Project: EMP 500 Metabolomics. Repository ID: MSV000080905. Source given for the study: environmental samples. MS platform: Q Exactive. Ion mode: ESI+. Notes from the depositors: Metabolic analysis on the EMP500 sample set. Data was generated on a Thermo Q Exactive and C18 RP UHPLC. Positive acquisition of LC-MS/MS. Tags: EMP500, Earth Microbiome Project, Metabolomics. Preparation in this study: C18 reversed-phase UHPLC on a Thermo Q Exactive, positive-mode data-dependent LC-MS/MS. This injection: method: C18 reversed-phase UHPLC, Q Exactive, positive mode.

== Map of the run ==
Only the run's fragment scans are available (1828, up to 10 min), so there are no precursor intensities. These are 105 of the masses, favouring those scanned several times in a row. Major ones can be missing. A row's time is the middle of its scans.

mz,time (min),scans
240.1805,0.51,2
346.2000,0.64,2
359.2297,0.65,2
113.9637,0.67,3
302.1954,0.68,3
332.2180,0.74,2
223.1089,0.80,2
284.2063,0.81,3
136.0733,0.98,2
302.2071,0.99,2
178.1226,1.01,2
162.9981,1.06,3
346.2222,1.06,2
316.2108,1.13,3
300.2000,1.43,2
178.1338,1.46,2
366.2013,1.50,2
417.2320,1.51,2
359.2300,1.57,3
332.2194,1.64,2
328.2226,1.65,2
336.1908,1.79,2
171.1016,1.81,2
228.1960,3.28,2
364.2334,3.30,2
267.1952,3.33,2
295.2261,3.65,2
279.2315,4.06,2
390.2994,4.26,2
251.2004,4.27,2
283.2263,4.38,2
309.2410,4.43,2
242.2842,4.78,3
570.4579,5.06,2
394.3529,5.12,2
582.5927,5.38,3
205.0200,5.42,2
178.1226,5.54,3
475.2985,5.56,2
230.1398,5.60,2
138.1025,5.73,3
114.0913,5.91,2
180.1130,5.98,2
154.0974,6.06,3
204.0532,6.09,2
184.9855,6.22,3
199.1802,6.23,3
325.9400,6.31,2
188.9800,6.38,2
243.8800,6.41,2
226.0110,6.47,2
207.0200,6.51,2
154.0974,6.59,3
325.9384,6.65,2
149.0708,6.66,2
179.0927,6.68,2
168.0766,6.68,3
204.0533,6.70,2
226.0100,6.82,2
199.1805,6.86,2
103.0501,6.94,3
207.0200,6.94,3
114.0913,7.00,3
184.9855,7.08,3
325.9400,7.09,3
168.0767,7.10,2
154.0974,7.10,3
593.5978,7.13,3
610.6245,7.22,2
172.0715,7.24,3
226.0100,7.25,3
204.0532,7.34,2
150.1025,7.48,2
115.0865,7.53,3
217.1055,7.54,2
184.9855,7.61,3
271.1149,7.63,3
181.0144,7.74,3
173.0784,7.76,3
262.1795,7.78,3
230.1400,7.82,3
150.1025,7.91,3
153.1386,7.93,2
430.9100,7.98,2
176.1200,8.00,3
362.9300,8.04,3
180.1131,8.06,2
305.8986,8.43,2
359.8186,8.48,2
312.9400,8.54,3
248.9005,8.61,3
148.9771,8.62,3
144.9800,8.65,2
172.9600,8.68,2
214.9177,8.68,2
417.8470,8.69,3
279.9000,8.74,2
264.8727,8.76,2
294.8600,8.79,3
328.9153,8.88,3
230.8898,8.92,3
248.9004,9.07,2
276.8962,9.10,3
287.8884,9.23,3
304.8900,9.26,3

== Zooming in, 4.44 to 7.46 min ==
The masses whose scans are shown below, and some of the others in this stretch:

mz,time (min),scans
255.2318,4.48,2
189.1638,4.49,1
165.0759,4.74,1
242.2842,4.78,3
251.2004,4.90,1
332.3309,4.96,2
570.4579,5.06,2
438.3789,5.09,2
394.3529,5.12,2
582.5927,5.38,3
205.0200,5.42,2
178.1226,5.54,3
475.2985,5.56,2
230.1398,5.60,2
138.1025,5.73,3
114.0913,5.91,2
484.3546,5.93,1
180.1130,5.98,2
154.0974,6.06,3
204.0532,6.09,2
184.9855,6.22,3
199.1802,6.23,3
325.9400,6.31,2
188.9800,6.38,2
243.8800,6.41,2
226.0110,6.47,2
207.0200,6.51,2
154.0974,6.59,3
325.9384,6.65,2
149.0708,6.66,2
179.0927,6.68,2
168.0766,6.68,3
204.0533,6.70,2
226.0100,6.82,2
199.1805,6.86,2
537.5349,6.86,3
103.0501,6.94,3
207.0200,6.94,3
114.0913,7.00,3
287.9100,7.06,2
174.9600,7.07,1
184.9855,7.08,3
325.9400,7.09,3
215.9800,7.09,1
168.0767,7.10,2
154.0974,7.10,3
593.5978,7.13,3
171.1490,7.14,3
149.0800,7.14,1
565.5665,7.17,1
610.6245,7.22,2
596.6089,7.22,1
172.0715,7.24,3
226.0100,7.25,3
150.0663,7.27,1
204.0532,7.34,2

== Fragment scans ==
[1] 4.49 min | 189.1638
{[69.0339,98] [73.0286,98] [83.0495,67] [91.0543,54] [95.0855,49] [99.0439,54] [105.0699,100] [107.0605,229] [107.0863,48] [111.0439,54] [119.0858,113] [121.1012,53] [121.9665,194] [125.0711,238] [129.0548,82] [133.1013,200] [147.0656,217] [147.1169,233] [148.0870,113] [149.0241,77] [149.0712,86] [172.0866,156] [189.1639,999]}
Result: Tentative composition C14H21+.

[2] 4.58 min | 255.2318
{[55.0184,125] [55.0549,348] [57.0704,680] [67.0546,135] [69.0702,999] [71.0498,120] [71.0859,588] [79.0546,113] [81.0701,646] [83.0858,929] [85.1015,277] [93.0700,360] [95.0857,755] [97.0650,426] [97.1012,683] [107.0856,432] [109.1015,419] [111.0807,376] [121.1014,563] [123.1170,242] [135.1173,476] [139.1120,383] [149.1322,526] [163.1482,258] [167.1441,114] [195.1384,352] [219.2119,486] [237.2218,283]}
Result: Ion formula C16H31O2+; adduct and structure open. Likely class: Fatty Acyls.
Assigned peaks: 237.2218 C16H29O+ (loss of H2O); 219.2119 C16H27+ (loss of 2 H2O); 167.1441 C11H19O+ (loss of C5H12O); 139.1120 C9H15O+; 135.1173 C10H15+; 123.1170 C9H15+; 121.1014 C9H13+; 111.0807 C7H11O+; 109.1015 C8H13+; 107.0856 C8H11+; 97.1012 C7H13+; 97.0650 C6H9O+; 95.0857 C7H11+; 93.0700 C7H9+; 85.1015 C6H13+; 83.0858 C6H11+; 81.0701 C6H9+; 79.0546 C6H7+; 71.0859 C5H11+; 71.0498 C4H7O+; 69.0702 C5H9+; 67.0546 C5H7+; 57.0704 C4H9+; 55.0549 C4H7+; 55.0184 C3H3O+

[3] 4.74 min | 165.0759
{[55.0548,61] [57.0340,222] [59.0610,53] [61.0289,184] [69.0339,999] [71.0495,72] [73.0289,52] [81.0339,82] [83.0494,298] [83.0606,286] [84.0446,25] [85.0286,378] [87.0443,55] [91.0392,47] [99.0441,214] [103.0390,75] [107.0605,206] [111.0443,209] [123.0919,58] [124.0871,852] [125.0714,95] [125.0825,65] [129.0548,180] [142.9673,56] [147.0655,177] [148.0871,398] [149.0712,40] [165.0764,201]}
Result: Likely formula C6H12O5 ([M+H]+, ion C6H13O5+). Likely class: Organooxygen compounds.
Chance of each structure: 1,5-anhydro-glucitol, OCC1OCC(O)C(O)C1O as [M+H]+ 6%; 2-[(1R)-1,2-dihydroxyethyl]oxolane-3,4-diol, OCC(O)C1OCC(O)C1O as [M+H]+ 5%; Mannitol, OCC(O)C(O)C(O)C(O)CO as [M+H-H2O]+ 4%; Arabino-2-deoxyhexose, OCC1OC(O)CC(O)C1O as [M+H]+ 4%; something else 81%
Assigned peaks: 165.0764 C6H13O5+ precursor; 147.0655 C6H11O4+ (loss of H2O); 129.0548 C6H9O3+ (loss of 2 H2O); 111.0443 C6H7O2+ (loss of 3 H2O); 103.0390 C4H7O3+ (loss of C2H6O2); 99.0441 C5H7O2+; 91.0392 C3H7O3+ (loss of C3H6O2); 87.0443 C4H7O2+ (loss of C2H6O3); 85.0286 C4H5O2+; 83.0494 C5H7O+; 81.0339 C5H5O+; 73.0289 C3H5O2+ (loss of C3H8O3); 71.0495 C4H7O+ (loss of C2H6O4); 69.0339 C4H5O+; 61.0289 C2H5O2+; 57.0340 C3H5O+; 55.0548 C4H7+

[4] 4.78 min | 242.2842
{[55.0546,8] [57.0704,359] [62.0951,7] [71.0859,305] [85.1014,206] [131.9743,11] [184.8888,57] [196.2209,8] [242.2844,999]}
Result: Ion formula C16H36N+; adduct and structure open. Likely class: Organonitrogen compounds.
Assigned peaks: 242.2844 C16H36N+ precursor; 85.1014 C6H13+; 71.0859 C5H11+; 57.0704 C4H9+

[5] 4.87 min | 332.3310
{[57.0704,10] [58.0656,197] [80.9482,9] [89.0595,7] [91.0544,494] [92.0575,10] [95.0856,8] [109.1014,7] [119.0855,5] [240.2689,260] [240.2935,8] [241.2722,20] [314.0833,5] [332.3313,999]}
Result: Ion formula C23H42N+; adduct and structure open. Likely class: Benzene and substituted derivatives.
Assigned peaks: 332.3313 C23H42N+ precursor; 240.2689 C16H34N+ (loss of C7H8); 91.0544 C7H7+; 58.0656 C3H8N+

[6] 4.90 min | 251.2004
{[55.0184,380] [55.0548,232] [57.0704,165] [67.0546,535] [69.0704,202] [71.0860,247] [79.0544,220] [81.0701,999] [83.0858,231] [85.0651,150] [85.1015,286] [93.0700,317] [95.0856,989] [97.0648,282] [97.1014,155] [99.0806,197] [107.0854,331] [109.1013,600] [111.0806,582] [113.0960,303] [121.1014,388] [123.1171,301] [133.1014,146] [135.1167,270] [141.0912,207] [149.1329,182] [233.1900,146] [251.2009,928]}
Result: Ion formula C16H27O2+; adduct and structure open.
Assigned peaks: 251.2009 C16H27O2+ precursor; 233.1900 C16H25O+ (loss of H2O); 149.1329 C11H17+; 141.0912 C8H13O2+; 135.1167 C10H15+; 133.1014 C10H13+; 123.1171 C9H15+; 121.1014 C9H13+; 113.0960 C7H13O+; 111.0806 C7H11O+; 109.1013 C8H13+; 107.0854 C8H11+; 99.0806 C6H11O+; 97.1014 C7H13+; 97.0648 C6H9O+; 95.0856 C7H11+; 93.0700 C7H9+; 85.1015 C6H13+; 85.0651 C5H9O+; 83.0858 C6H11+; 81.0701 C6H9+; 79.0544 C6H7+; 71.0860 C5H11+; 69.0704 C5H9+; 67.0546 C5H7+; 57.0704 C4H9+; 55.0548 C4H7+; 55.0184 C3H3O+

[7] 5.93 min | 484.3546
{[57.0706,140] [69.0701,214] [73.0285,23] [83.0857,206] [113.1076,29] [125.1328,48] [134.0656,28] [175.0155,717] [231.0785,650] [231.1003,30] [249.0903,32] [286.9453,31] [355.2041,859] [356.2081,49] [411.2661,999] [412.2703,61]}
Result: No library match. Formula candidates: C27H51NO4P+, score 0.66. The first would be C27H50NO4P as [M+H]+. Assuming C27H51NO4P+: assigned product ions: 411.2661 C23H40O4P+, 355.2041 C19H32O4P+, 231.0785 C10H16O4P+, 175.0155 C6H8O4P+, 125.1328 C9H17+, 83.0857 C6H11+, 69.0701 C5H9+, 57.0706 C4H9+.

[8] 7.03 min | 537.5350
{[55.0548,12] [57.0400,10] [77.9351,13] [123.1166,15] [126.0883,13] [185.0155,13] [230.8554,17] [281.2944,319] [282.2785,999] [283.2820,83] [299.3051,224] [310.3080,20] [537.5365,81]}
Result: Tentatively N-[2-(hexadecanoylamino)ethyl]hexadecanamide, CCCCCCCCCCCCCCCC(=O)NCCNC(=O)CCCCCCCCCCCCCCC or a related isomer (C34H68N2O2, [M+H]+). Likely class: Fatty Acyls.
Assigned peaks: 537.5365 C34H69N2O2+ precursor; 299.3051 C18H39N2O+; 282.2785 C18H36NO+; 281.2944 C18H37N2+

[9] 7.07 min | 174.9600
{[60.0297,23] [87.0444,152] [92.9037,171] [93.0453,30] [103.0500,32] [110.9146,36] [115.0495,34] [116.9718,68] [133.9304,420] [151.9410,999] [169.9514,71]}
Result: Likely inorganic or metal-containing ion.

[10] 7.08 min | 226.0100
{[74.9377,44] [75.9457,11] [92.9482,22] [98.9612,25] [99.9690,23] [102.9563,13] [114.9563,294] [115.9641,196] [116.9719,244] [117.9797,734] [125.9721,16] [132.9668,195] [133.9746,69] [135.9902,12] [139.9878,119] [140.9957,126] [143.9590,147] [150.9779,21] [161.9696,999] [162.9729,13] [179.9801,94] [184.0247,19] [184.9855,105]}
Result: Likely inorganic or metal-containing ion.

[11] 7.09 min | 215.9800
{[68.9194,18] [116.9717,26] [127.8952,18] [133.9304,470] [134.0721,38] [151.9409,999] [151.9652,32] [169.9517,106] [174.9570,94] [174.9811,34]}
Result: Likely inorganic or metal-containing ion.

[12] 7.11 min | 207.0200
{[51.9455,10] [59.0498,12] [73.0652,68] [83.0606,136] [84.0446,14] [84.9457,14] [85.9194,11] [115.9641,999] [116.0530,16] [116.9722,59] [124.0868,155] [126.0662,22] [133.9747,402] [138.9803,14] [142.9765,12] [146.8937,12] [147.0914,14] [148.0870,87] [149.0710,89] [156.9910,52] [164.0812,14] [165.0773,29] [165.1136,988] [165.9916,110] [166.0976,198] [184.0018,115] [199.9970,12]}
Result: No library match. No confident formula.

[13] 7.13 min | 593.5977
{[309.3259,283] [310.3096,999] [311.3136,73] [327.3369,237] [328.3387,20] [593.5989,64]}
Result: [M+H]+ of C38H76N2O2; probably CCCCCCCCCCCCCCCCCC(=O)NCCNC(=O)CCCCCCCCCCCCCCCCC or a near isomer. Likely class: Fatty Acyls.
Assigned peaks: 593.5989 C38H77N2O2+ precursor; 327.3369 C20H43N2O+; 310.3096 C20H40NO+; 309.3259 C20H41N2+

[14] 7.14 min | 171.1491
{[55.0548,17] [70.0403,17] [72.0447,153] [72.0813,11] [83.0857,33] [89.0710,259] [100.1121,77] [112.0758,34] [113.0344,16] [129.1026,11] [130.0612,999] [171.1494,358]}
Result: Likely formula C9H18N2O ([M+H]+, ion C9H19N2O+). Much of the strong signal is not assigned to this ion.

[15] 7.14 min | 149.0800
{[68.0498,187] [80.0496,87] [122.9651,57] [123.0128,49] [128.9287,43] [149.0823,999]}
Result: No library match. No confident formula. Small ions: 80.0496 C5H6N+, 68.0498 C4H6N+.

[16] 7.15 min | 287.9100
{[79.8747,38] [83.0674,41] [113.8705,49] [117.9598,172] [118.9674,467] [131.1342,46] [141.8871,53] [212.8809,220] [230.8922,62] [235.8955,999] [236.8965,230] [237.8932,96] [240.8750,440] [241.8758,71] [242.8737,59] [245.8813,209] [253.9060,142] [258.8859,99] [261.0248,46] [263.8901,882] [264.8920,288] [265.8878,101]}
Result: Likely inorganic or metal-containing ion.

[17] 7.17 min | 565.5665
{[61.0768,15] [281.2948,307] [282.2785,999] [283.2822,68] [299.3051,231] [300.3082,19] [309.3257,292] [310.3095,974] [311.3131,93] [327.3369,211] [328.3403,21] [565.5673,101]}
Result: [M+H]+ of C36H72N2O2; probably N-[2-(hexadecanoylamino)ethyl]octadecanamide, CCCCCCCCCCCCCCCCCC(=O)NCCNC(=O)CCCCCCCCCCCCCCC or a near isomer. Likely class: Fatty Acyls.
Assigned peaks: 565.5673 C36H73N2O2+ precursor; 327.3369 C20H43N2O+; 310.3095 C20H40NO+; 309.3257 C20H41N2+; 299.3051 C18H39N2O+; 282.2785 C18H36NO+; 281.2948 C18H37N2+

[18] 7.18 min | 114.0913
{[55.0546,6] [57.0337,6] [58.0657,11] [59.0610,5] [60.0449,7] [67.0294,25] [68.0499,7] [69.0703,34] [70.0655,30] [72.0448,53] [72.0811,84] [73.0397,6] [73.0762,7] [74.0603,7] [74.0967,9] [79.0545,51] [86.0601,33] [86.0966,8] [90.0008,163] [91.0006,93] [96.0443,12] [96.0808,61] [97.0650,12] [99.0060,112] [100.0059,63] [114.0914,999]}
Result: Likely formula C6H11NO ([M+H]+, ion C6H12NO+).

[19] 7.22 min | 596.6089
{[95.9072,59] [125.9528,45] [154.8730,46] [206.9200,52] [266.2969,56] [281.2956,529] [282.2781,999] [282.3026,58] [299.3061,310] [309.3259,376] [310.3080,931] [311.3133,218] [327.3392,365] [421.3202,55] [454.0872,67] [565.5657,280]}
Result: Tentative composition C37H78N3O2+.
Chance of each structure for C37H74N2O2 [M+NH4]+: N-[2-(heptadecanoylamino)ethyl]octadecanamide, CCCCCCCCCCCCCCCCCC(=O)NCCNC(=O)CCCCCCCCCCCCCCCC 50%; something else 50%
Assigned peaks: 565.5657 C36H73N2O2+ (loss of CH5N); 309.3259 C20H41N2+; 299.3061 C18H39N2O+; 282.2781 C18H36NO+; 281.2956 C18H37N2+

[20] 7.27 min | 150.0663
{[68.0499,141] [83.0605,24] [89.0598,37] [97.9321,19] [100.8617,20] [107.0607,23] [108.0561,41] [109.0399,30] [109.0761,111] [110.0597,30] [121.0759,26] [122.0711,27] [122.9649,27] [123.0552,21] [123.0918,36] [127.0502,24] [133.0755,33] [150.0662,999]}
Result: Likely formula C7H7N3O ([M+H]+, ion C7H8N3O+).
Assigned peaks: 150.0662 C7H8N3O+ precursor; 123.0552 C6H7N2O+ (loss of HCN); 122.0711 C6H8N3+ (loss of CO); 110.0597 C6H8NO+ (loss of CN2); 109.0399 C5H5N2O+ (loss of C2H3N); 108.0561 C5H6N3+ (loss of C2H2O); 107.0607 C6H7N2+ (loss of HNCO); 83.0605 C4H7N2+ (loss of C3HNO); 68.0499 C4H6N+ (loss of C3H2N2O)

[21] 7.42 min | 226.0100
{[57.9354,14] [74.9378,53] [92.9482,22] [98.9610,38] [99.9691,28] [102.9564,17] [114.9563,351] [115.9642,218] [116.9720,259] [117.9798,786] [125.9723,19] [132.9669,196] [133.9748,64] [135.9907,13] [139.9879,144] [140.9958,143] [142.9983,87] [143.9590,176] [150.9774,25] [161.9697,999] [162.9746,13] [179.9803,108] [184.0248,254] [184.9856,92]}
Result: Likely inorganic or metal-containing ion.

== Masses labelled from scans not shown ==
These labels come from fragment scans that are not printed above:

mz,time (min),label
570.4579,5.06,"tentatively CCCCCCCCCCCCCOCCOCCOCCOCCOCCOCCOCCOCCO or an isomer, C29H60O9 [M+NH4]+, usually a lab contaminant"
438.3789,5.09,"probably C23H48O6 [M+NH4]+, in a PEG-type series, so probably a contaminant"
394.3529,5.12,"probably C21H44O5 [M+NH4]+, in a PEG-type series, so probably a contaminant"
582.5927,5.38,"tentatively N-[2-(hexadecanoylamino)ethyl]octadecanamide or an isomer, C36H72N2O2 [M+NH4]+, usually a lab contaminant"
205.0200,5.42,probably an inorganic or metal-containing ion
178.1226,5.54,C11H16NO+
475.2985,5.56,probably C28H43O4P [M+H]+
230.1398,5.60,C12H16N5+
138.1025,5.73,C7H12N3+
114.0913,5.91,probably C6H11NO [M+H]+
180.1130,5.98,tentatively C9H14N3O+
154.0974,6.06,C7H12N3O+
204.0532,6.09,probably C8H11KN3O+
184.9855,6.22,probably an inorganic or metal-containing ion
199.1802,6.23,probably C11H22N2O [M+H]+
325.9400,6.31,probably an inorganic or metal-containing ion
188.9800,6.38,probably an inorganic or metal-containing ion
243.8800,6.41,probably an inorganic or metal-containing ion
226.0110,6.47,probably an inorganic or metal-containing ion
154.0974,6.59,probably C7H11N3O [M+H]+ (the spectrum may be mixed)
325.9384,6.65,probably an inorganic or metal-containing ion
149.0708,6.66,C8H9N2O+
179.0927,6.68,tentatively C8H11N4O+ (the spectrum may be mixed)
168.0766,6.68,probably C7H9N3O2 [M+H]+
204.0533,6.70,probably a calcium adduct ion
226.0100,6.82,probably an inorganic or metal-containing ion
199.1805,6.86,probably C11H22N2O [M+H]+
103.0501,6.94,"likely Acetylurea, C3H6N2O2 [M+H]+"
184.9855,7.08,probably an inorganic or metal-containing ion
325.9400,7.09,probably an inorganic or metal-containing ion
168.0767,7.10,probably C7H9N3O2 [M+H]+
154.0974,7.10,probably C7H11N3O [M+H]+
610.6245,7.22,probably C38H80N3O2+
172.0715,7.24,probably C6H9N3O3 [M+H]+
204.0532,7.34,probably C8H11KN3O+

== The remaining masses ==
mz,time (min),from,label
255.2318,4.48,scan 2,C16H31O2+
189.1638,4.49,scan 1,tentatively C14H21+
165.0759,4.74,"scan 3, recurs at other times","probably C6H12O5 [M+H]+ (perhaps background, or a peak's tail)"
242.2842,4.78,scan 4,C16H36N+
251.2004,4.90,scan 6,C16H27O2+
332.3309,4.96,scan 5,C23H42N+
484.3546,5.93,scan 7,no label
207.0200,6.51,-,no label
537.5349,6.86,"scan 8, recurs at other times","tentatively N-[2-(hexadecanoylamino)ethyl]hexadecanamide or an isomer, C34H68N2O2 [M+H]+, usually a lab contaminant (perhaps background, or a peak's tail)"
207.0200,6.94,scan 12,no label
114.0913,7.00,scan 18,probably C6H11NO [M+H]+
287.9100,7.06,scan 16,probably an inorganic or metal-containing ion
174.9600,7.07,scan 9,probably an inorganic or metal-containing ion
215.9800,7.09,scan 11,probably an inorganic or metal-containing ion
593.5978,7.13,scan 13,"likely CCCCCCCCCCCCCCCCCC(=O)NCCNC(=O)CCCCCCCCCCCCCCCCC or an isomer, C38H76N2O2 [M+H]+, usually a lab contaminant"
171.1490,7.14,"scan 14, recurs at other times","probably C9H18N2O [M+H]+ (the spectrum may be mixed) (perhaps background, or a peak's tail)"
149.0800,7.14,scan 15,no label
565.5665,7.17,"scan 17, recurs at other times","likely N-[2-(hexadecanoylamino)ethyl]octadecanamide or an isomer, C36H72N2O2 [M+H]+, usually a lab contaminant (perhaps background, or a peak's tail)"
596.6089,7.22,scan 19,tentatively C37H78N3O2+
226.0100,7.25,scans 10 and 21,probably an inorganic or metal-containing ion
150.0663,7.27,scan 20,probably C7H7N3O [M+H]+